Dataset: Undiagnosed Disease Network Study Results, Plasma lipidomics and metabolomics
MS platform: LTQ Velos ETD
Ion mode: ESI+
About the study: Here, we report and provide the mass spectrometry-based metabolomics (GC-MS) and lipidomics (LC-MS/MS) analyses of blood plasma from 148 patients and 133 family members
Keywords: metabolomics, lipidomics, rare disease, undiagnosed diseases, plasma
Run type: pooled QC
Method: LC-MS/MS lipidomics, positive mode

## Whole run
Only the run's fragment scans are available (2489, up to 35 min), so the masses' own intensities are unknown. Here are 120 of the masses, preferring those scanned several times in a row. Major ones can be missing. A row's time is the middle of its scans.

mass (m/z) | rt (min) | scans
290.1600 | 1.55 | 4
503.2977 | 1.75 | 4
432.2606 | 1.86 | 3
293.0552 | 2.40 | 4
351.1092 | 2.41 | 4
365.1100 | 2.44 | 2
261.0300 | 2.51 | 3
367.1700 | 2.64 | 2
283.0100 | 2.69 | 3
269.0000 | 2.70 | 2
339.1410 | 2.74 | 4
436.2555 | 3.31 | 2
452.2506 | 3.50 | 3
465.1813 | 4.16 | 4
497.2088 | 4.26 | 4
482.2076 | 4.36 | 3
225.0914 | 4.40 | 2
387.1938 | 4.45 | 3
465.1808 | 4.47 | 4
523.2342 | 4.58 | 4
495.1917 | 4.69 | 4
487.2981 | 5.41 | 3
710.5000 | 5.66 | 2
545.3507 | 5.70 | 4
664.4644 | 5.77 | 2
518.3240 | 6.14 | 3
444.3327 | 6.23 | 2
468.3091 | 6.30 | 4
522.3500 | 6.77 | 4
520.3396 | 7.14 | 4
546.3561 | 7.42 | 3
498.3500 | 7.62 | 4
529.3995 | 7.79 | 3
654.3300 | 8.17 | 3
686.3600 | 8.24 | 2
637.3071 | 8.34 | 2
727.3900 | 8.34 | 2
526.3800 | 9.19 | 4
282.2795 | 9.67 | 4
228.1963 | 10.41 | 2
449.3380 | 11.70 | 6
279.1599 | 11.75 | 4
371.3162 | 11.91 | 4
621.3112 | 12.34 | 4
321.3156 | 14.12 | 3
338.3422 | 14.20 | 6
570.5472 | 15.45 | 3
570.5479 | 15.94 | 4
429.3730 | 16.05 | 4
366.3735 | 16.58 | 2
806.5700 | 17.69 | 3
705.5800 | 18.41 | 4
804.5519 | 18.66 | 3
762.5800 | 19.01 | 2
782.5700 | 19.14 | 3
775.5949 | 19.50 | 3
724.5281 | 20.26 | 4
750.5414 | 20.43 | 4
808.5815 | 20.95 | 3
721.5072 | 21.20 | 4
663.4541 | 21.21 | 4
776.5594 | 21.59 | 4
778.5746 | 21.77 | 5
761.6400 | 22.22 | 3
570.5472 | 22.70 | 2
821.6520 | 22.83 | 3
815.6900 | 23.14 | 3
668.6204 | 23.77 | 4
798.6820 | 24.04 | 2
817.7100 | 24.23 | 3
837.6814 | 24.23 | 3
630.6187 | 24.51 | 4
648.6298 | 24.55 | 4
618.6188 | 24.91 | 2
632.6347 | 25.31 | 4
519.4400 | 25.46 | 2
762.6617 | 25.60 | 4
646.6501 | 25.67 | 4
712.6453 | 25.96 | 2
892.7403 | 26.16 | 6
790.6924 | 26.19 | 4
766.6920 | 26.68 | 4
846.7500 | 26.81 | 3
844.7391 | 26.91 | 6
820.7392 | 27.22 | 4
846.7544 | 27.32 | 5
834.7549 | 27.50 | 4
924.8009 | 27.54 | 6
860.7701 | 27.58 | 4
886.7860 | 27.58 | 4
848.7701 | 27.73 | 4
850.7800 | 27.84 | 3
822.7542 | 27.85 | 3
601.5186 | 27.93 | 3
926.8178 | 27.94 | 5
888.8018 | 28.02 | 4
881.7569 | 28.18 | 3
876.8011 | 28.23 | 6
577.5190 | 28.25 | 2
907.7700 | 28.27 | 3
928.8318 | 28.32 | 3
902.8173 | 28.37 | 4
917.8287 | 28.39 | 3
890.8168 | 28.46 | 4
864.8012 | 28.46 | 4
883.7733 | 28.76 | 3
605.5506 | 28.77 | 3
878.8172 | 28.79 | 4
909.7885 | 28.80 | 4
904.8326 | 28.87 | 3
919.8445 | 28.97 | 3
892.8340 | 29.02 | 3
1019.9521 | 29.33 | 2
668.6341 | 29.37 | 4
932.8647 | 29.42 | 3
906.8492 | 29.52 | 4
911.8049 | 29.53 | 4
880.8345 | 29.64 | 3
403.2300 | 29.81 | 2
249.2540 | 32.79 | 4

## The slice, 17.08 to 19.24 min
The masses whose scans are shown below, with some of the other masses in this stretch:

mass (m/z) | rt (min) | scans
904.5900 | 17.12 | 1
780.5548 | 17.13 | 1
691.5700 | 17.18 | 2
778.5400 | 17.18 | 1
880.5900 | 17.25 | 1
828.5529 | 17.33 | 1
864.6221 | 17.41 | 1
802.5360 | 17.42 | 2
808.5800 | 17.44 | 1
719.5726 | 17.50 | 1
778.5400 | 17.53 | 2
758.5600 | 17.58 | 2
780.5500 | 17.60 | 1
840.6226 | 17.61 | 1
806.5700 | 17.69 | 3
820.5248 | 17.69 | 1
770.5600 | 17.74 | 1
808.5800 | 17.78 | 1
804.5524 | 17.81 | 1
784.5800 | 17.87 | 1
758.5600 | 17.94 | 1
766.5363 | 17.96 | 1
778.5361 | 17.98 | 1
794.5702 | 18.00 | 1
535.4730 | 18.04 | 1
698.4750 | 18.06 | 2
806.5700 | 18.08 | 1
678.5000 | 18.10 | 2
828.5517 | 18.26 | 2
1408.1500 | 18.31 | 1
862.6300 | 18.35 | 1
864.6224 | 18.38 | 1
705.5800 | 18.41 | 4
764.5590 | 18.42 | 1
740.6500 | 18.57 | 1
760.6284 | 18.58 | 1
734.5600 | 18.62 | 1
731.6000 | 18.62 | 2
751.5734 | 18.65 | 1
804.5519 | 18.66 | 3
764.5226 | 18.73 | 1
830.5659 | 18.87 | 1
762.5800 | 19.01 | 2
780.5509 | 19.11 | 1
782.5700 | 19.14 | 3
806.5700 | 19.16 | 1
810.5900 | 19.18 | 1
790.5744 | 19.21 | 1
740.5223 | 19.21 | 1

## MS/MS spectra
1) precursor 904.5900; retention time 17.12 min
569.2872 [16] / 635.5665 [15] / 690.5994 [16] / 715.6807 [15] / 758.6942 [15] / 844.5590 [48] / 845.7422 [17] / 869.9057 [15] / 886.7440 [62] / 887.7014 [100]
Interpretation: Ion formula probably C47H87NO13P+.

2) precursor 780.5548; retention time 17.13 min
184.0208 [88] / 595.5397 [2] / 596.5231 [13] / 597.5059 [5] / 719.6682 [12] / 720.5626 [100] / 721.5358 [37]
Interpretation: Ion formula probably C44H79NO8P+.

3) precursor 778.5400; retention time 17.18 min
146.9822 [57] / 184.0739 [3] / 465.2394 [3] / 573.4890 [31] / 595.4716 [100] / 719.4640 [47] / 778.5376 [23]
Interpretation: Ion formula probably C42H78NNaO8P+.
Peak assignments:
778.5376 C42H78NNaO8P+ (precursor)
719.4640 C39H69NaO8P+
146.9822 C2H5NaO4P+

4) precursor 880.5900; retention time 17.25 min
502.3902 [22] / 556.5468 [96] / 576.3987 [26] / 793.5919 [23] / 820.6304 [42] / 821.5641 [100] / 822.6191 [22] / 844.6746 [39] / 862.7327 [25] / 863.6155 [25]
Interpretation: Ion formula probably C45H87NO13P+. A better scan would help confirm this.

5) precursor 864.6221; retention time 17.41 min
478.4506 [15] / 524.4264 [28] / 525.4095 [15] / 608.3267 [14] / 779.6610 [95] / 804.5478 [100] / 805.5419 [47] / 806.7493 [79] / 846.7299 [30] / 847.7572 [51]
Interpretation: Ion formula probably C46H90NO11S+. A better scan would help confirm this.

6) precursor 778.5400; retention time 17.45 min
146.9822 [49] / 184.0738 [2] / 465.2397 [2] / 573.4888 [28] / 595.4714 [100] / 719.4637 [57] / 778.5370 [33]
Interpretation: Ion formula probably C42H78NNaO8P+. Class: Glycerophospholipids.
Peak assignments:
778.5370 C42H78NNaO8P+ (precursor)
719.4637 C39H69NaO8P+
146.9822 C2H5NaO4P+

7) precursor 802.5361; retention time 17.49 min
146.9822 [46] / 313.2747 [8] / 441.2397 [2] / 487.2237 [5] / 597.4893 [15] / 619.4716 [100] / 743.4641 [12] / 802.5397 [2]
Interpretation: Likely formula C44H78NO8P ([M+Na]+, ion C44H78NNaO8P+).
Peak assignments:
802.5397 C44H78NNaO8P+ (precursor)
743.4641 C41H69NaO8P+
487.2237 C25H37NaO6P+
313.2747 C19H37O3+
146.9822 C2H5NaO4P+

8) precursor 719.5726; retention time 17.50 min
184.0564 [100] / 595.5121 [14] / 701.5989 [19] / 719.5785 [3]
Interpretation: Ion formula probably C39H80N2O7P+. A better scan would help confirm this.

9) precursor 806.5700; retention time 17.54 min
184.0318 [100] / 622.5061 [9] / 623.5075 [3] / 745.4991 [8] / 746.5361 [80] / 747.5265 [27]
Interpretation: Ion formula probably C46H81NO8P+. A better scan would help confirm this.

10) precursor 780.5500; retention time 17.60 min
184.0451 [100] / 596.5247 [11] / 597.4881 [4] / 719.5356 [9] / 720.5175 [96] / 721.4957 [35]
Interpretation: Ion formula probably C44H79NO8P+. Much of the strong signal is not assigned to this ion.

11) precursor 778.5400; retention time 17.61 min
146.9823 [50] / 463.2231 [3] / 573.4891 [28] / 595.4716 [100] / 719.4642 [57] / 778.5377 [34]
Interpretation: Ion formula probably C42H78NNaO8P+. Class: Glycerophospholipids.
Peak assignments:
778.5377 C42H78NNaO8P+ (precursor)
719.4642 C39H69NaO8P+
146.9823 C2H5NaO4P+

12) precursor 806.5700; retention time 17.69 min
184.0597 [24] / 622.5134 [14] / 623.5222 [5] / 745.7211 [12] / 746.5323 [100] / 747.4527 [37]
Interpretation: Ion formula probably C46H81NO8P+. A better scan would help confirm this. Much of the strong signal is not assigned to this ion.

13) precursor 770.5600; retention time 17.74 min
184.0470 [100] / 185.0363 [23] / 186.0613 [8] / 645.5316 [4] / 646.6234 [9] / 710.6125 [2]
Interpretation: Ion formula probably C43H79NO8P+. The selected precursor is its M+2 isotope peak.

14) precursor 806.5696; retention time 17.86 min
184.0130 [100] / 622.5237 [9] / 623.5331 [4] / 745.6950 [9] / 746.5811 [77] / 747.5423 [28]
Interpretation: Ion formula probably C46H81NO8P+. A better scan would help confirm this.

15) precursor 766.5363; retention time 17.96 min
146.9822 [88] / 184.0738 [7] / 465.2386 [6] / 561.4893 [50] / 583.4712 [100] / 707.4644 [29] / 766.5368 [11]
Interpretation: Likely formula C41H78NO8P ([M+Na]+, ion C41H78NNaO8P+).
Peak assignments:
766.5368 C41H78NNaO8P+ (precursor)
707.4644 C38H69NaO8P+
561.4893 C36H65O4+
465.2386 C23H39NaO6P+
146.9822 C2H5NaO4P+

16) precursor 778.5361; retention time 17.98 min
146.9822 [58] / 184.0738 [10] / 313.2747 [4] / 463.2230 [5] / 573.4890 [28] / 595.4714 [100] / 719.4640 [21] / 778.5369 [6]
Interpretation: Ion formula probably C42H78NNaO8P+.
Peak assignments:
778.5369 C42H78NNaO8P+ (precursor)
719.4640 C39H69NaO8P+
463.2230 C23H37NaO6P+
313.2747 C19H37O3+
146.9822 C2H5NaO4P+

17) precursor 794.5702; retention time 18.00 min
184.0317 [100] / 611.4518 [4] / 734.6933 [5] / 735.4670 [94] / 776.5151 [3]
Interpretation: Ion formula probably C45H81NO8P+.

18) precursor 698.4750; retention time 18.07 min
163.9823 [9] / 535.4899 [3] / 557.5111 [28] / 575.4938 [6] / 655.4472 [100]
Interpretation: The ion is C36H70NNaO8P+. A better scan would help confirm this. Much of the strong signal is not assigned to this ion.

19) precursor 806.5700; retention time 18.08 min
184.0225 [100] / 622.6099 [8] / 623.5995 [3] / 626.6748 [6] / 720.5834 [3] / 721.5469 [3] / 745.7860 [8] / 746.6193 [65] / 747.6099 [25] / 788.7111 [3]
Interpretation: Ion formula probably C46H81NO8P+. A better scan would help confirm this.

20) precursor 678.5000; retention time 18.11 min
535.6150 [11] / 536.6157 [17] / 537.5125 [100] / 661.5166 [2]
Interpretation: Reads as inorganic or metal-containing ion.

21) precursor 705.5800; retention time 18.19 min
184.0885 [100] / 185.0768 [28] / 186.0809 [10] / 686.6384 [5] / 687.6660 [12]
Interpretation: Ion formula probably C40H82O7P+. A better scan would help confirm this.
Peak assignments:
184.0885 C13H12O+•

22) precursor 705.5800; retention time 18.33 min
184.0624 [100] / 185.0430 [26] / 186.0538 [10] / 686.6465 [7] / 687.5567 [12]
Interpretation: Ion formula probably C40H82O7P+. A better scan would help confirm this. Much of the strong signal is not assigned to this ion.

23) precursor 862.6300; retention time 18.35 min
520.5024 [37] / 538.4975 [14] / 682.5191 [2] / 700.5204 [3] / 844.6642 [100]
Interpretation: Ion formula probably C46H88NO13+. A better scan would help confirm this. Much of the strong signal is not assigned to this ion.

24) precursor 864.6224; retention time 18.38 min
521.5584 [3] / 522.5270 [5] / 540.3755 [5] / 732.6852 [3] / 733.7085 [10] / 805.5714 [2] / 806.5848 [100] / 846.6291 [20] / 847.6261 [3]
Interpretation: Ion formula probably C46H88NO13+. The selected precursor is its M+2 isotope peak.

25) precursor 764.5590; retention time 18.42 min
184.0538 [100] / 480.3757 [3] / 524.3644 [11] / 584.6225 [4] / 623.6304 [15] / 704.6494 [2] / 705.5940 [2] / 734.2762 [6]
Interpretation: Ion formula probably C44H79NO7P+.

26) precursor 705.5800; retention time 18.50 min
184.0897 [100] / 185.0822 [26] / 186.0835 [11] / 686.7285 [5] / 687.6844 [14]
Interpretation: Ion formula probably C40H82O7P+. A better scan would help confirm this.

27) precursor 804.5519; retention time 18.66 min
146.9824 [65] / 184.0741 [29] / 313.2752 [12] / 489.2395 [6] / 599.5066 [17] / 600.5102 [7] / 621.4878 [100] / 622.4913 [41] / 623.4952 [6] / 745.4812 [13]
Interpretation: Likely formula C44H80NO8P ([M+Na]+, ion C44H80NNaO8P+). Class: Glycerophospholipids.
Peak assignments:
745.4812 C41H71NaO8P+
489.2395 C25H39NaO6P+
313.2752 C19H37O3+
146.9824 C2H5NaO4P+

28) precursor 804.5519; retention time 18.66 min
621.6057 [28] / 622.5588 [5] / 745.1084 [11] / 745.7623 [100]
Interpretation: The ion is C44H80NNaO8P+. A better scan would help confirm this. Much of the strong signal is not assigned to this ion.

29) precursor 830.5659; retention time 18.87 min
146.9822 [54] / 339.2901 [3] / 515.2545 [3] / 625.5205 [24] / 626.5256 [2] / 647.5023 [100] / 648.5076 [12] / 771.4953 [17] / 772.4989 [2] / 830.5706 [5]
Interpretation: Likely formula C46H82NO8P ([M+Na]+, ion C46H82NNaO8P+).
Peak assignments:
830.5706 C46H82NNaO8P+ (precursor)
771.4953 C43H73NaO8P+
146.9822 C2H5NaO4P+

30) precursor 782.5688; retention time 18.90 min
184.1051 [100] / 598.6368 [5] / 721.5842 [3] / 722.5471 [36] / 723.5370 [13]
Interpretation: Ion formula probably C44H81NO8P+. Much of the strong signal is not assigned to this ion.

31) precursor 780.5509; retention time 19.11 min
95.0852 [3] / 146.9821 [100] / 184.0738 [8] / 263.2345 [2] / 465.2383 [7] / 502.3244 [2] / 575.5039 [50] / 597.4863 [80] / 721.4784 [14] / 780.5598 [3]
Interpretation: Likely formula C42H80NO8P ([M+Na]+, ion C42H80NNaO8P+).
Peak assignments:
780.5598 C42H80NNaO8P+ (precursor)
721.4784 C39H71NaO8P+
465.2383 C23H39NaO6P+
146.9821 C2H5NaO4P+

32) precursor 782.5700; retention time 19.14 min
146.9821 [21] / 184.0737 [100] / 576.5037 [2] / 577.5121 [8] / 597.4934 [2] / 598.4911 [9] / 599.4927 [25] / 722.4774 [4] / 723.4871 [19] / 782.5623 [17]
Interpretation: The ion is C42H82NNaO8P+.
Peak assignments:
782.5623 C42H82NNaO8P+ (precursor)
146.9821 C2H5NaO4P+

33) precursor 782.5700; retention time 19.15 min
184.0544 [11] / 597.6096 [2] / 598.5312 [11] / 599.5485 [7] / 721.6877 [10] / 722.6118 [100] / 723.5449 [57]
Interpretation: Ion formula probably C44H81NO8P+. A better scan would help confirm this. Much of the strong signal is not assigned to this ion.

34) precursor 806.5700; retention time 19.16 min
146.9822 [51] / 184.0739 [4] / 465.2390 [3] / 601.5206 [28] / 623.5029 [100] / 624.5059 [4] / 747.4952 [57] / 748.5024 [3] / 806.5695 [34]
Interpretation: Ion formula probably C44H82NNaO8P+. Class: Glycerophospholipids.
Peak assignments:
806.5695 C44H82NNaO8P+ (precursor)
747.4952 C41H73NaO8P+
146.9822 C2H5NaO4P+

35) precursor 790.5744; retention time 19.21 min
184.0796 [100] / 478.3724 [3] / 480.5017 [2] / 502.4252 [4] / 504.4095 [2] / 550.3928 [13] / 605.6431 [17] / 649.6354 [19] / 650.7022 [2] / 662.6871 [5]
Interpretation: Ion formula probably C46H81NO7P+. A better scan would help confirm this. Much of the strong signal is not assigned to this ion.

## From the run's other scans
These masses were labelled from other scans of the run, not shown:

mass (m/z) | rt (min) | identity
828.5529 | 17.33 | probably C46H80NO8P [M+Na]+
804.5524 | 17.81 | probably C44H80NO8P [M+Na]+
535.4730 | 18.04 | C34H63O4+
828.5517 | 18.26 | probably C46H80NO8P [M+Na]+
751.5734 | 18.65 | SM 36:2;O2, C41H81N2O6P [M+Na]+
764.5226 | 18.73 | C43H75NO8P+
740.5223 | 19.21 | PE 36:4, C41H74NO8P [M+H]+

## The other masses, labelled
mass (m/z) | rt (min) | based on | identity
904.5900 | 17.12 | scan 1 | tentatively C47H87NO13P+
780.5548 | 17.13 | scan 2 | tentatively C44H79NO8P+
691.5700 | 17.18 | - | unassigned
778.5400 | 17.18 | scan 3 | tentatively C42H78NNaO8P+
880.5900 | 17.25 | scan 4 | tentatively C45H87NO13P+
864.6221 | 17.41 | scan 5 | tentatively C46H90NO11S+
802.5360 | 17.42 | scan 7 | probably C44H78NO8P [M+Na]+
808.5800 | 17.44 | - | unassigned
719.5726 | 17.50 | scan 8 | tentatively C39H80N2O7P+
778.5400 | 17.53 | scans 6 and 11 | tentatively C42H78NNaO8P+
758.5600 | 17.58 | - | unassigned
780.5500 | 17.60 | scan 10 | tentatively C44H79NO8P+ (the spectrum may be mixed)
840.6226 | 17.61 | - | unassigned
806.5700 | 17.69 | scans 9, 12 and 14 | tentatively C46H81NO8P+
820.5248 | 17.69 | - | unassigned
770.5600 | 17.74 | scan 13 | perhaps an isotope peak of C43H79NO8P+
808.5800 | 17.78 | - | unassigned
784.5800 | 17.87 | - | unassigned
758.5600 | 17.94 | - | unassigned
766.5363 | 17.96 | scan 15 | probably C41H78NO8P [M+Na]+
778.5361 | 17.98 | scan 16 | tentatively C42H78NNaO8P+
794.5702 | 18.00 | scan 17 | tentatively C45H81NO8P+
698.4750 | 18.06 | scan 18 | probably C36H70NNaO8P+ (the spectrum may be mixed)
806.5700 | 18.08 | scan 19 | tentatively C46H81NO8P+
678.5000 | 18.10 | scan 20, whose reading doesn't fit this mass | unassigned
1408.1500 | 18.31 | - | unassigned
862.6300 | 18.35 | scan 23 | tentatively C46H88NO13+ (the spectrum may be mixed)
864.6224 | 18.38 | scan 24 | perhaps an isotope peak of C46H88NO13+
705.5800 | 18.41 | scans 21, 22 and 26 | tentatively C40H82O7P+
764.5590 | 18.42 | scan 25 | tentatively C44H79NO7P+
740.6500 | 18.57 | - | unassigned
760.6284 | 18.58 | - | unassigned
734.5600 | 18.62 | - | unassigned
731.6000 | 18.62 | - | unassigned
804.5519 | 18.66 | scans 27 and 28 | probably C44H80NO8P [M+Na]+
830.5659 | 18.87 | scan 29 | probably C46H82NO8P [M+Na]+
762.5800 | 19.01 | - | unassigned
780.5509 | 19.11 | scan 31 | probably C42H80NO8P [M+Na]+
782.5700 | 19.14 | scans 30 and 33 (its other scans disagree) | tentatively C44H81NO8P+ (the spectrum may be mixed)
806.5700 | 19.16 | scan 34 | tentatively C44H82NNaO8P+
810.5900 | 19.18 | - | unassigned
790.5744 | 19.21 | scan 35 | tentatively C46H81NO7P+ (the spectrum may be mixed)